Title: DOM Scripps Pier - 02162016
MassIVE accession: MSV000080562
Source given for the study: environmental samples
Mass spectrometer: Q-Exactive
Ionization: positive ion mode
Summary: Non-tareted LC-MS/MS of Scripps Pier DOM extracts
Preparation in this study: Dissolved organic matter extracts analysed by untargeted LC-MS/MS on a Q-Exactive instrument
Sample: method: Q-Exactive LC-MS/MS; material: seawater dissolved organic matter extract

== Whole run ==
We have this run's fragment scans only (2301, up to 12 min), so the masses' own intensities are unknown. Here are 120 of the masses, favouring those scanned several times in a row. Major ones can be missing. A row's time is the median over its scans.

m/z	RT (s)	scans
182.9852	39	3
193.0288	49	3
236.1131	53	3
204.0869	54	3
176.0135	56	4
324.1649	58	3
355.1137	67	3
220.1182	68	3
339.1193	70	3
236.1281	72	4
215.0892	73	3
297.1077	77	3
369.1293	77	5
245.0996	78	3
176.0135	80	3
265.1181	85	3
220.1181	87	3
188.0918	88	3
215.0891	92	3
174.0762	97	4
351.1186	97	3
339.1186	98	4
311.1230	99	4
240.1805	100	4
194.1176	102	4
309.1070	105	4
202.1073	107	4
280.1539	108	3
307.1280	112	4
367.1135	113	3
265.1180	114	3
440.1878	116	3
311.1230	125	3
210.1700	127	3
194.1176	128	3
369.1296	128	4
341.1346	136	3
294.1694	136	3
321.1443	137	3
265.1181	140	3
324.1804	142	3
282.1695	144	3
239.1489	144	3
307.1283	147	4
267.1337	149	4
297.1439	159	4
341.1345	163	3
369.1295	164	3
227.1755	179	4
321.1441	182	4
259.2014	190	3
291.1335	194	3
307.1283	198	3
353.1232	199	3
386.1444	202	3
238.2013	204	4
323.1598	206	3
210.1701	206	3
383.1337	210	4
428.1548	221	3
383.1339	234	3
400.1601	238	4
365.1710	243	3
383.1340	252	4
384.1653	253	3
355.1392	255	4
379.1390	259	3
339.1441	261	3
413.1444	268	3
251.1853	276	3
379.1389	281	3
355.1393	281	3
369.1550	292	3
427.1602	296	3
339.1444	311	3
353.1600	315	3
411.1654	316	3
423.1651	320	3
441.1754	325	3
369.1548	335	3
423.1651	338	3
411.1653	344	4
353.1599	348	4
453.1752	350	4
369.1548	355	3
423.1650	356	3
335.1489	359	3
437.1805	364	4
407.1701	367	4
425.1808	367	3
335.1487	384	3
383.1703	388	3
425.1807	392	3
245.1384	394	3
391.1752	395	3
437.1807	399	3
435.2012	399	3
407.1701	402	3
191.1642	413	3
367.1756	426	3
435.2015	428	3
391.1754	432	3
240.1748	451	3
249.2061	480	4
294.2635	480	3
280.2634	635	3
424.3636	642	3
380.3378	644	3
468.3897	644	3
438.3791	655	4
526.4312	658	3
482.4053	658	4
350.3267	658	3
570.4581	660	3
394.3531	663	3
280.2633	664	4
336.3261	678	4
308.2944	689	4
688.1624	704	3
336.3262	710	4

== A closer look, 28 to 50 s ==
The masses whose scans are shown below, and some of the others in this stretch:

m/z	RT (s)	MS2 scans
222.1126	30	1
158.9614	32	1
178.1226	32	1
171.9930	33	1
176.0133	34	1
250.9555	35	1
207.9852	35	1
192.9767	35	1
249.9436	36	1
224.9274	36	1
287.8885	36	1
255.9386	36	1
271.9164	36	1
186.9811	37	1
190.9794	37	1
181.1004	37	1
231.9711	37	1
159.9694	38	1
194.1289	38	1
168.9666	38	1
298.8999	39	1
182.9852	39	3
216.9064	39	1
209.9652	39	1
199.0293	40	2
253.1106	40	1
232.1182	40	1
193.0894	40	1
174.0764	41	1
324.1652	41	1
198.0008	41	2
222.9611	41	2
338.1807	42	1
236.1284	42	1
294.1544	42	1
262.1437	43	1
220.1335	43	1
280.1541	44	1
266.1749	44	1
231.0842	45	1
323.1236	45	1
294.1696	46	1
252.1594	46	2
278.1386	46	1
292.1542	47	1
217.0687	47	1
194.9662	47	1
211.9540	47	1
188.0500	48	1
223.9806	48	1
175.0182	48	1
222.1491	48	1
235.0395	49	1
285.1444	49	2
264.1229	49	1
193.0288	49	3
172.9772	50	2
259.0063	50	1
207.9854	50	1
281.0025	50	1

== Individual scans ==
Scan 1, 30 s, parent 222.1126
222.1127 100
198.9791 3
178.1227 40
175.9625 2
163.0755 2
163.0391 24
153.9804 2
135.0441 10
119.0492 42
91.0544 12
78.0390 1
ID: Ion formula C12H16NO3+; adduct and structure open.
Peak formulas, by exact mass: 91.0544 C7H7+; 119.0492 C8H7O+; 135.0441 C8H7O2+ (C4H9NO lost); 163.0391 C9H7O3+ (C3H9N lost); 163.0755 C10H11O2+ (C2H5NO lost); 178.1227 C11H16NO+ (CO2 lost); 222.1127 precursor

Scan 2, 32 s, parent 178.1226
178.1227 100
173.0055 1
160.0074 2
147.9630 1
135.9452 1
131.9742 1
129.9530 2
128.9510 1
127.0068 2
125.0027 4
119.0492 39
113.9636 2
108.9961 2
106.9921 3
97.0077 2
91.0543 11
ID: Ion formula C11H16NO+; adduct and structure open.
Peak formulas, by exact mass: 91.0543 C7H7+ (C4H9NO lost); 119.0492 C8H7O+ (C3H9N lost); 178.1227 precursor
Candidates for C11H16NO [M]+, with the chance of each: 0.20 trimethyl(phenacyl)azanium, C[N+](C)(C)CC(=O)c1ccccc1; 0.80 something else

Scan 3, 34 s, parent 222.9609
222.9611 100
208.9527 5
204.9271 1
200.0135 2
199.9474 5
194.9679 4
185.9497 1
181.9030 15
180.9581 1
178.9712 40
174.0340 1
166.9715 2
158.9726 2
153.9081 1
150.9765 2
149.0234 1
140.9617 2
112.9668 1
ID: Likely inorganic or metal-containing ion.

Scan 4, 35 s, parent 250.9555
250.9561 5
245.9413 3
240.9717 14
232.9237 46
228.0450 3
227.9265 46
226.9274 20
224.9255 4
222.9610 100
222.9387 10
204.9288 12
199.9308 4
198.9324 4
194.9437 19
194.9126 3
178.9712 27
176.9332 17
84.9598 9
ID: Likely inorganic or metal-containing ion.

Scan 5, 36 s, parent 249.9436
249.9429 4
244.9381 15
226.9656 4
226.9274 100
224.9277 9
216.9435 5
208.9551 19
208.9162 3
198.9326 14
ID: Likely inorganic or metal-containing ion.

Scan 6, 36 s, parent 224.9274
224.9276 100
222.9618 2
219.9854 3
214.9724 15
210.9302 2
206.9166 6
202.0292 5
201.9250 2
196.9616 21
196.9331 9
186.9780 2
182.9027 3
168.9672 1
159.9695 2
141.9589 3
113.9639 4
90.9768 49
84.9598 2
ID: Likely inorganic or metal-containing ion.

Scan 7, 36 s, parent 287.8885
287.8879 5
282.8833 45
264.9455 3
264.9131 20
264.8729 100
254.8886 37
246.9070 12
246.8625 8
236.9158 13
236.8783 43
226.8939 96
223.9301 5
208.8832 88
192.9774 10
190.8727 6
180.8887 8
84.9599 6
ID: Likely inorganic or metal-containing ion.

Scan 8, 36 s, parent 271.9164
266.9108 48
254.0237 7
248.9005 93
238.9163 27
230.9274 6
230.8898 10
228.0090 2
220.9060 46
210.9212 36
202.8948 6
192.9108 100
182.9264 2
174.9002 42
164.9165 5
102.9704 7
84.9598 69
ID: Likely inorganic or metal-containing ion.

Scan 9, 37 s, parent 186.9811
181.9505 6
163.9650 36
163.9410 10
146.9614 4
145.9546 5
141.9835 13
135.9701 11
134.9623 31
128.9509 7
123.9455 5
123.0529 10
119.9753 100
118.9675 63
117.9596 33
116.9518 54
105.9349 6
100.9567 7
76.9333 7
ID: Likely inorganic or metal-containing ion.

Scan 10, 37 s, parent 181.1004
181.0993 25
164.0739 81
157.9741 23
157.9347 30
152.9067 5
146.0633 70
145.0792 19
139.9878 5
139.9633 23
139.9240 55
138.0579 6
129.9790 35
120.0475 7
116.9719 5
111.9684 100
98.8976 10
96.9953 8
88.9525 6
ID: Tentative composition C6H17N2O2S+. A better scan would help confirm this. Some main peaks are unassigned, so the spectrum may be mixed.

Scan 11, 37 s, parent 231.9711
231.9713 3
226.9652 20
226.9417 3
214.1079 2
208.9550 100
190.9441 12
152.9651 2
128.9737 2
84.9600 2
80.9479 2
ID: Likely inorganic or metal-containing ion.

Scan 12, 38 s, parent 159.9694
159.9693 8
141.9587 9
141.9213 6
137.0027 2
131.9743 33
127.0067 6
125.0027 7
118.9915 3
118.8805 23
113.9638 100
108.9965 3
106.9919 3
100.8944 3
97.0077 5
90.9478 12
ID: Likely inorganic or metal-containing ion.

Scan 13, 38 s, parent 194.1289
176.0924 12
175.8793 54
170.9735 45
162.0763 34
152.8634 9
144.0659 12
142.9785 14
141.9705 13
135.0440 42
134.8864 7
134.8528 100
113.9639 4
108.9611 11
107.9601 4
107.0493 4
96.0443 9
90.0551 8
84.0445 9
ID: Small ions: 96.0443 C5H6NO+, 84.0445 C4H6NO+. No formula scored well. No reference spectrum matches.

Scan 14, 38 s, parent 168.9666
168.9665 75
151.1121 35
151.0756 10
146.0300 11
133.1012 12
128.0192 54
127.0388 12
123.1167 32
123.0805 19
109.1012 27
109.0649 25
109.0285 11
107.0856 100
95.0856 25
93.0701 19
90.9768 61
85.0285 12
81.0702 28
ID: No formula scored well. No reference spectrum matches.

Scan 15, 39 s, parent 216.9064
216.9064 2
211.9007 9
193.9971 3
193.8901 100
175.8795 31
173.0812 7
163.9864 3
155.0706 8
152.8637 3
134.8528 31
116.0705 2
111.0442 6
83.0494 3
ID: Likely inorganic or metal-containing ion.

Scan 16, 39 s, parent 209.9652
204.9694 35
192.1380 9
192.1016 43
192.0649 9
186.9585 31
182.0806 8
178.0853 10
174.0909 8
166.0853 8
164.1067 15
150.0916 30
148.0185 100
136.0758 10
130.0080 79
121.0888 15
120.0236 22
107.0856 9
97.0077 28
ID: Mass differences fit SO3 to 130.0080. No formula scored well. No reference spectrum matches.

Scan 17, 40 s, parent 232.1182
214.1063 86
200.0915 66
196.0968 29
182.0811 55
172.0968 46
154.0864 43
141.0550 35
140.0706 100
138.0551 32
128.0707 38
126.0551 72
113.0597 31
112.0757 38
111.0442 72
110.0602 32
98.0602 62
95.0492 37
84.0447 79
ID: Ion formula C10H18NO5+; adduct and structure open.
Peak formulas, by exact mass: 84.0447 C4H6NO+; 95.0492 C6H7O+; 98.0602 C5H8NO+; 110.0602 C6H8NO+; 111.0442 C6H7O2+; 112.0757 C6H10NO+; 113.0597 C6H9O2+; 126.0551 C6H8NO2+; 128.0707 C6H10NO2+; 138.0551 C7H8NO2+; 140.0706 C7H10NO2+ (C3H8O3 lost); 141.0550 C7H9O3+ (C3H9NO2 lost); 154.0864 C8H12NO2+ (C2H6O3 lost); 172.0968 C8H14NO3+ (C2H4O2 lost); 182.0811 C9H12NO3+; 196.0968 C10H14NO3+ (2 H2O lost); 200.0915 C9H14NO4+ (CH4O lost)

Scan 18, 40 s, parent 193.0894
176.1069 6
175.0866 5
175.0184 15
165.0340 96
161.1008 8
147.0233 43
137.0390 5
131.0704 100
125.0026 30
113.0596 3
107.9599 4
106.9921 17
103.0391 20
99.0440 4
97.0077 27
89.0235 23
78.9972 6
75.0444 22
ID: Small ions: 131.0704 C6H11O3+, 103.0391 C4H7O3+, 89.0235 C3H5O3+, 75.0444 C3H7O2+. No formula scored well. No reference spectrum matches.

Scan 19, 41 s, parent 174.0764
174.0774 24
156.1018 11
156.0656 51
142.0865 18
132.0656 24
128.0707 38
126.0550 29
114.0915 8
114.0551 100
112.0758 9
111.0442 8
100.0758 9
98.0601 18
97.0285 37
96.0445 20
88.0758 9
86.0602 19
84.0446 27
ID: Level 4: C7H11NO4 | [M+H]+.
Peak formulas, by exact mass: 84.0446 C4H6NO+ (C3H6O3 lost); 86.0602 C4H8NO+ (C3H4O3 lost); 88.0758 C4H10NO+ (C3H2O3 lost); 96.0445 C5H6NO+ (C2H6O3 lost); 97.0285 C5H5O2+ (C2H7NO2 lost); 98.0601 C5H8NO+ (C2H4O3 lost); 100.0758 C5H10NO+ (C2H2O3 lost); 111.0442 C6H7O2+ (CH5NO2 lost); 112.0758 C6H10NO+ (CH2O3 lost); 114.0551 C5H8NO2+ (C2H4O2 lost); 126.0550 C6H8NO2+ (CH4O2 lost); 128.0707 C6H10NO2+ (CH2O2 lost); 132.0656 C5H10NO3+ (C2H2O lost); 156.0656 C7H10NO3+ (H2O lost); 174.0774 precursor

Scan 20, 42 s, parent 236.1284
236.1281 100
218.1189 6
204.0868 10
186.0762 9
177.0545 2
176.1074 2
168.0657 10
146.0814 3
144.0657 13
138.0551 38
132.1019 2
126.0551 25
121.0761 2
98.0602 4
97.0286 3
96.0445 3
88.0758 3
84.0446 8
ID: Ion formula C13H18NO3+; adduct and structure open.
Peak formulas, by exact mass: 84.0446 C4H6NO+; 88.0758 C4H10NO+; 96.0445 C5H6NO+; 97.0286 C5H5O2+; 98.0602 C5H8NO+; 126.0551 C6H8NO2+; 132.1019 C6H14NO2+; 138.0551 C7H8NO2+ (C6H10O lost); 144.0657 C6H10NO3+ (C7H8 lost); 146.0814 C6H12NO3+ (C7H6 lost); 168.0657 C8H10NO3+ (C5H8 lost); 176.1074 C11H14NO+ (C2H4O2 lost); 177.0545 C10H9O3+ (C3H9N lost); 236.1281 precursor

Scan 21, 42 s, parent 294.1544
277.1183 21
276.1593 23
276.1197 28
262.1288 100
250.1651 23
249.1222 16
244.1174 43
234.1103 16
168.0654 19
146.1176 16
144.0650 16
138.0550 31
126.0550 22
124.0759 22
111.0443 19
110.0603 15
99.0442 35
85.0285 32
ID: Likely formula C12H23NO7 ([M+H]+, ion C12H24NO7+).
Peak formulas, by exact mass: 85.0285 C4H5O2+; 99.0442 C5H7O2+; 110.0603 C6H8NO+; 111.0443 C6H7O2+; 124.0759 C7H10NO+; 126.0550 C6H8NO2+; 138.0550 C7H8NO2+; 144.0650 C6H10NO3+; 146.1176 C7H16NO2+; 244.1174 C11H18NO5+; 250.1651 C11H24NO5+ (CO2 lost); 262.1288 C11H20NO6+ (CH4O lost)

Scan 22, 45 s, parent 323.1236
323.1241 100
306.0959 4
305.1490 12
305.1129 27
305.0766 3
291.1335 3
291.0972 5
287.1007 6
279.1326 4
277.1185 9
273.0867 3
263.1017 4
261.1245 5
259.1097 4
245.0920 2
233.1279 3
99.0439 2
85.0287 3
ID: Ion formula C15H19N2O6+; adduct and structure open.
Peak formulas, by exact mass: 85.0287 C4H5O2+; 99.0439 C5H7O2+; 233.1279 C13H17N2O2+ (C2H2O4 lost); 245.0920 C13H13N2O3+ (C2H6O3 lost); 261.1245 C14H17N2O3+ (CH2O3 lost); 273.0867 C14H13N2O4+; 277.1185 C14H17N2O4+ (CH2O2 lost); 291.0972 C14H15N2O5+ (CH4O lost); 305.1129 C15H17N2O5+ (H2O lost); 323.1241 precursor

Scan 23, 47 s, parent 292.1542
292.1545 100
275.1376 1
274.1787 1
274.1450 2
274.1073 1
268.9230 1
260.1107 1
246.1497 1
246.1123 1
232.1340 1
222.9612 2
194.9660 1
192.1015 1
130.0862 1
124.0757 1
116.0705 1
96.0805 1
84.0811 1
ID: Ion formula C16H22NO4+; adduct and structure open.
Peak formulas, by exact mass: 84.0811 C5H10N+; 96.0805 C6H10N+; 116.0705 C5H10NO2+; 124.0757 C7H10NO+; 130.0862 C6H12NO2+; 192.1015 C11H14NO2+; 232.1340 C14H18NO2+ (C2H4O2 lost); 246.1123 C14H16NO3+ (C2H6O lost); 246.1497 C15H20NO2+ (CH2O2 lost); 274.1450 C16H20NO3+ (H2O lost); 292.1545 precursor
Candidates for C16H21NO4 [M+H]+, with the chance of each: 0.11 COc1ccc(NC(=O)CC2(CC(=O)O)CCCC2)cc1; 0.89 something else

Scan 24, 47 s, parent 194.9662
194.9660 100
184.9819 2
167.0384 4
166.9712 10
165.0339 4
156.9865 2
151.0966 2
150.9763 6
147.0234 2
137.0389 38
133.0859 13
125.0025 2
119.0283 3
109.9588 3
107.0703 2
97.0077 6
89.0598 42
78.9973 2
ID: Mass differences fit CO to 166.9712, CO2 to 150.9763. No formula scored well. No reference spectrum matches.

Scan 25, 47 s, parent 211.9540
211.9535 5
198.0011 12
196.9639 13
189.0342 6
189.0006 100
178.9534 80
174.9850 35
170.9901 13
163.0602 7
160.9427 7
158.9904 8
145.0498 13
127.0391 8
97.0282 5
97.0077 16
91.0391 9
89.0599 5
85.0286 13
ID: No formula scored well. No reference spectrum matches.

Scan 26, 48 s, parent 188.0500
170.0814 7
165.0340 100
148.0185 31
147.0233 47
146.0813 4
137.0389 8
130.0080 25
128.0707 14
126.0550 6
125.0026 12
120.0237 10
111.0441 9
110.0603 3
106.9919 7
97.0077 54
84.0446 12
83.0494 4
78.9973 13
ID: Small ions: 128.0707 C6H10NO2+, 126.0550 C6H8NO2+, 111.0441 C6H7O2+, 84.0446 C4H6NO+. No formula scored well. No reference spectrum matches.

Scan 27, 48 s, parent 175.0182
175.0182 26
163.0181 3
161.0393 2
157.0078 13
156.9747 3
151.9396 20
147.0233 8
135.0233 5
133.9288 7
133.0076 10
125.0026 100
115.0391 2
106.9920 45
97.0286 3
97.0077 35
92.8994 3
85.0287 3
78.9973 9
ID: Mass differences fit H2O to 157.0078, C2H2O to 133.0076. No formula scored well. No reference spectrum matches.

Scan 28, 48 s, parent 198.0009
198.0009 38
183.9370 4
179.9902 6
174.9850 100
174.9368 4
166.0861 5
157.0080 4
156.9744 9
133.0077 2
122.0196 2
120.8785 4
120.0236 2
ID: Likely inorganic or metal-containing ion.

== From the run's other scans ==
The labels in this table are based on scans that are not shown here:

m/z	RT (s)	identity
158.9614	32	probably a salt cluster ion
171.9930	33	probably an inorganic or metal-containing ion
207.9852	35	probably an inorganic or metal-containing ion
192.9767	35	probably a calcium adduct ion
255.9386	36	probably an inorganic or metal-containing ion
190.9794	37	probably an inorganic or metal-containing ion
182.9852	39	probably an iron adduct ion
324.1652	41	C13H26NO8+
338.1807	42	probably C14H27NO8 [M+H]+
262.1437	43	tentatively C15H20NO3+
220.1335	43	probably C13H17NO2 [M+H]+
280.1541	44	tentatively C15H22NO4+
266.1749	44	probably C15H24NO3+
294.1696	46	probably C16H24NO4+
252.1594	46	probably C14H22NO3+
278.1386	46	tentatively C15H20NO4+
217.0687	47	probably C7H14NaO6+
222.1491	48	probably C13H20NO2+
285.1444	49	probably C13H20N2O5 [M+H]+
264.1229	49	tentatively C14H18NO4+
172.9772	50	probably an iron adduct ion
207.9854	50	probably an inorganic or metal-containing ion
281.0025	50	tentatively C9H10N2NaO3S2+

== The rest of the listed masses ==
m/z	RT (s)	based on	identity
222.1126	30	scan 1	C12H16NO3+
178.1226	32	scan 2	C11H16NO+
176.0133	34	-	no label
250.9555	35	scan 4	probably an inorganic or metal-containing ion
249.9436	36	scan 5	probably an inorganic or metal-containing ion
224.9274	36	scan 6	probably an inorganic or metal-containing ion
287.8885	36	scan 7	probably an inorganic or metal-containing ion
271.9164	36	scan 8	probably an inorganic or metal-containing ion
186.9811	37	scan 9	probably an inorganic or metal-containing ion
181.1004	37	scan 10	tentatively C6H17N2O2S+ (the spectrum may be mixed)
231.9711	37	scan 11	probably an inorganic or metal-containing ion
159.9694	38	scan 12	probably an inorganic or metal-containing ion
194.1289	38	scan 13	no label
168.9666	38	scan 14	no label
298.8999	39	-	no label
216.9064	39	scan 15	probably an inorganic or metal-containing ion
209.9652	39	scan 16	no label
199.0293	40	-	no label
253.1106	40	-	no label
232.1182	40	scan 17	C10H18NO5+
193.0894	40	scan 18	no label
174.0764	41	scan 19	probably C7H11NO4 [M+H]+
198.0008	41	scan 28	probably an inorganic or metal-containing ion
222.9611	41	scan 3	probably an inorganic or metal-containing ion
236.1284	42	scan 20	C13H18NO3+
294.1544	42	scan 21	probably C12H23NO7 [M+H]+
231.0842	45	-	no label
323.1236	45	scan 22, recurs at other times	C15H19N2O6+ (perhaps background, or a peak's tail)
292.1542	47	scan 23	C16H22NO4+
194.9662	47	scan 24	no label
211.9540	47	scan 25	no label
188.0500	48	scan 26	no label
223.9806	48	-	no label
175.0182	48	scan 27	no label
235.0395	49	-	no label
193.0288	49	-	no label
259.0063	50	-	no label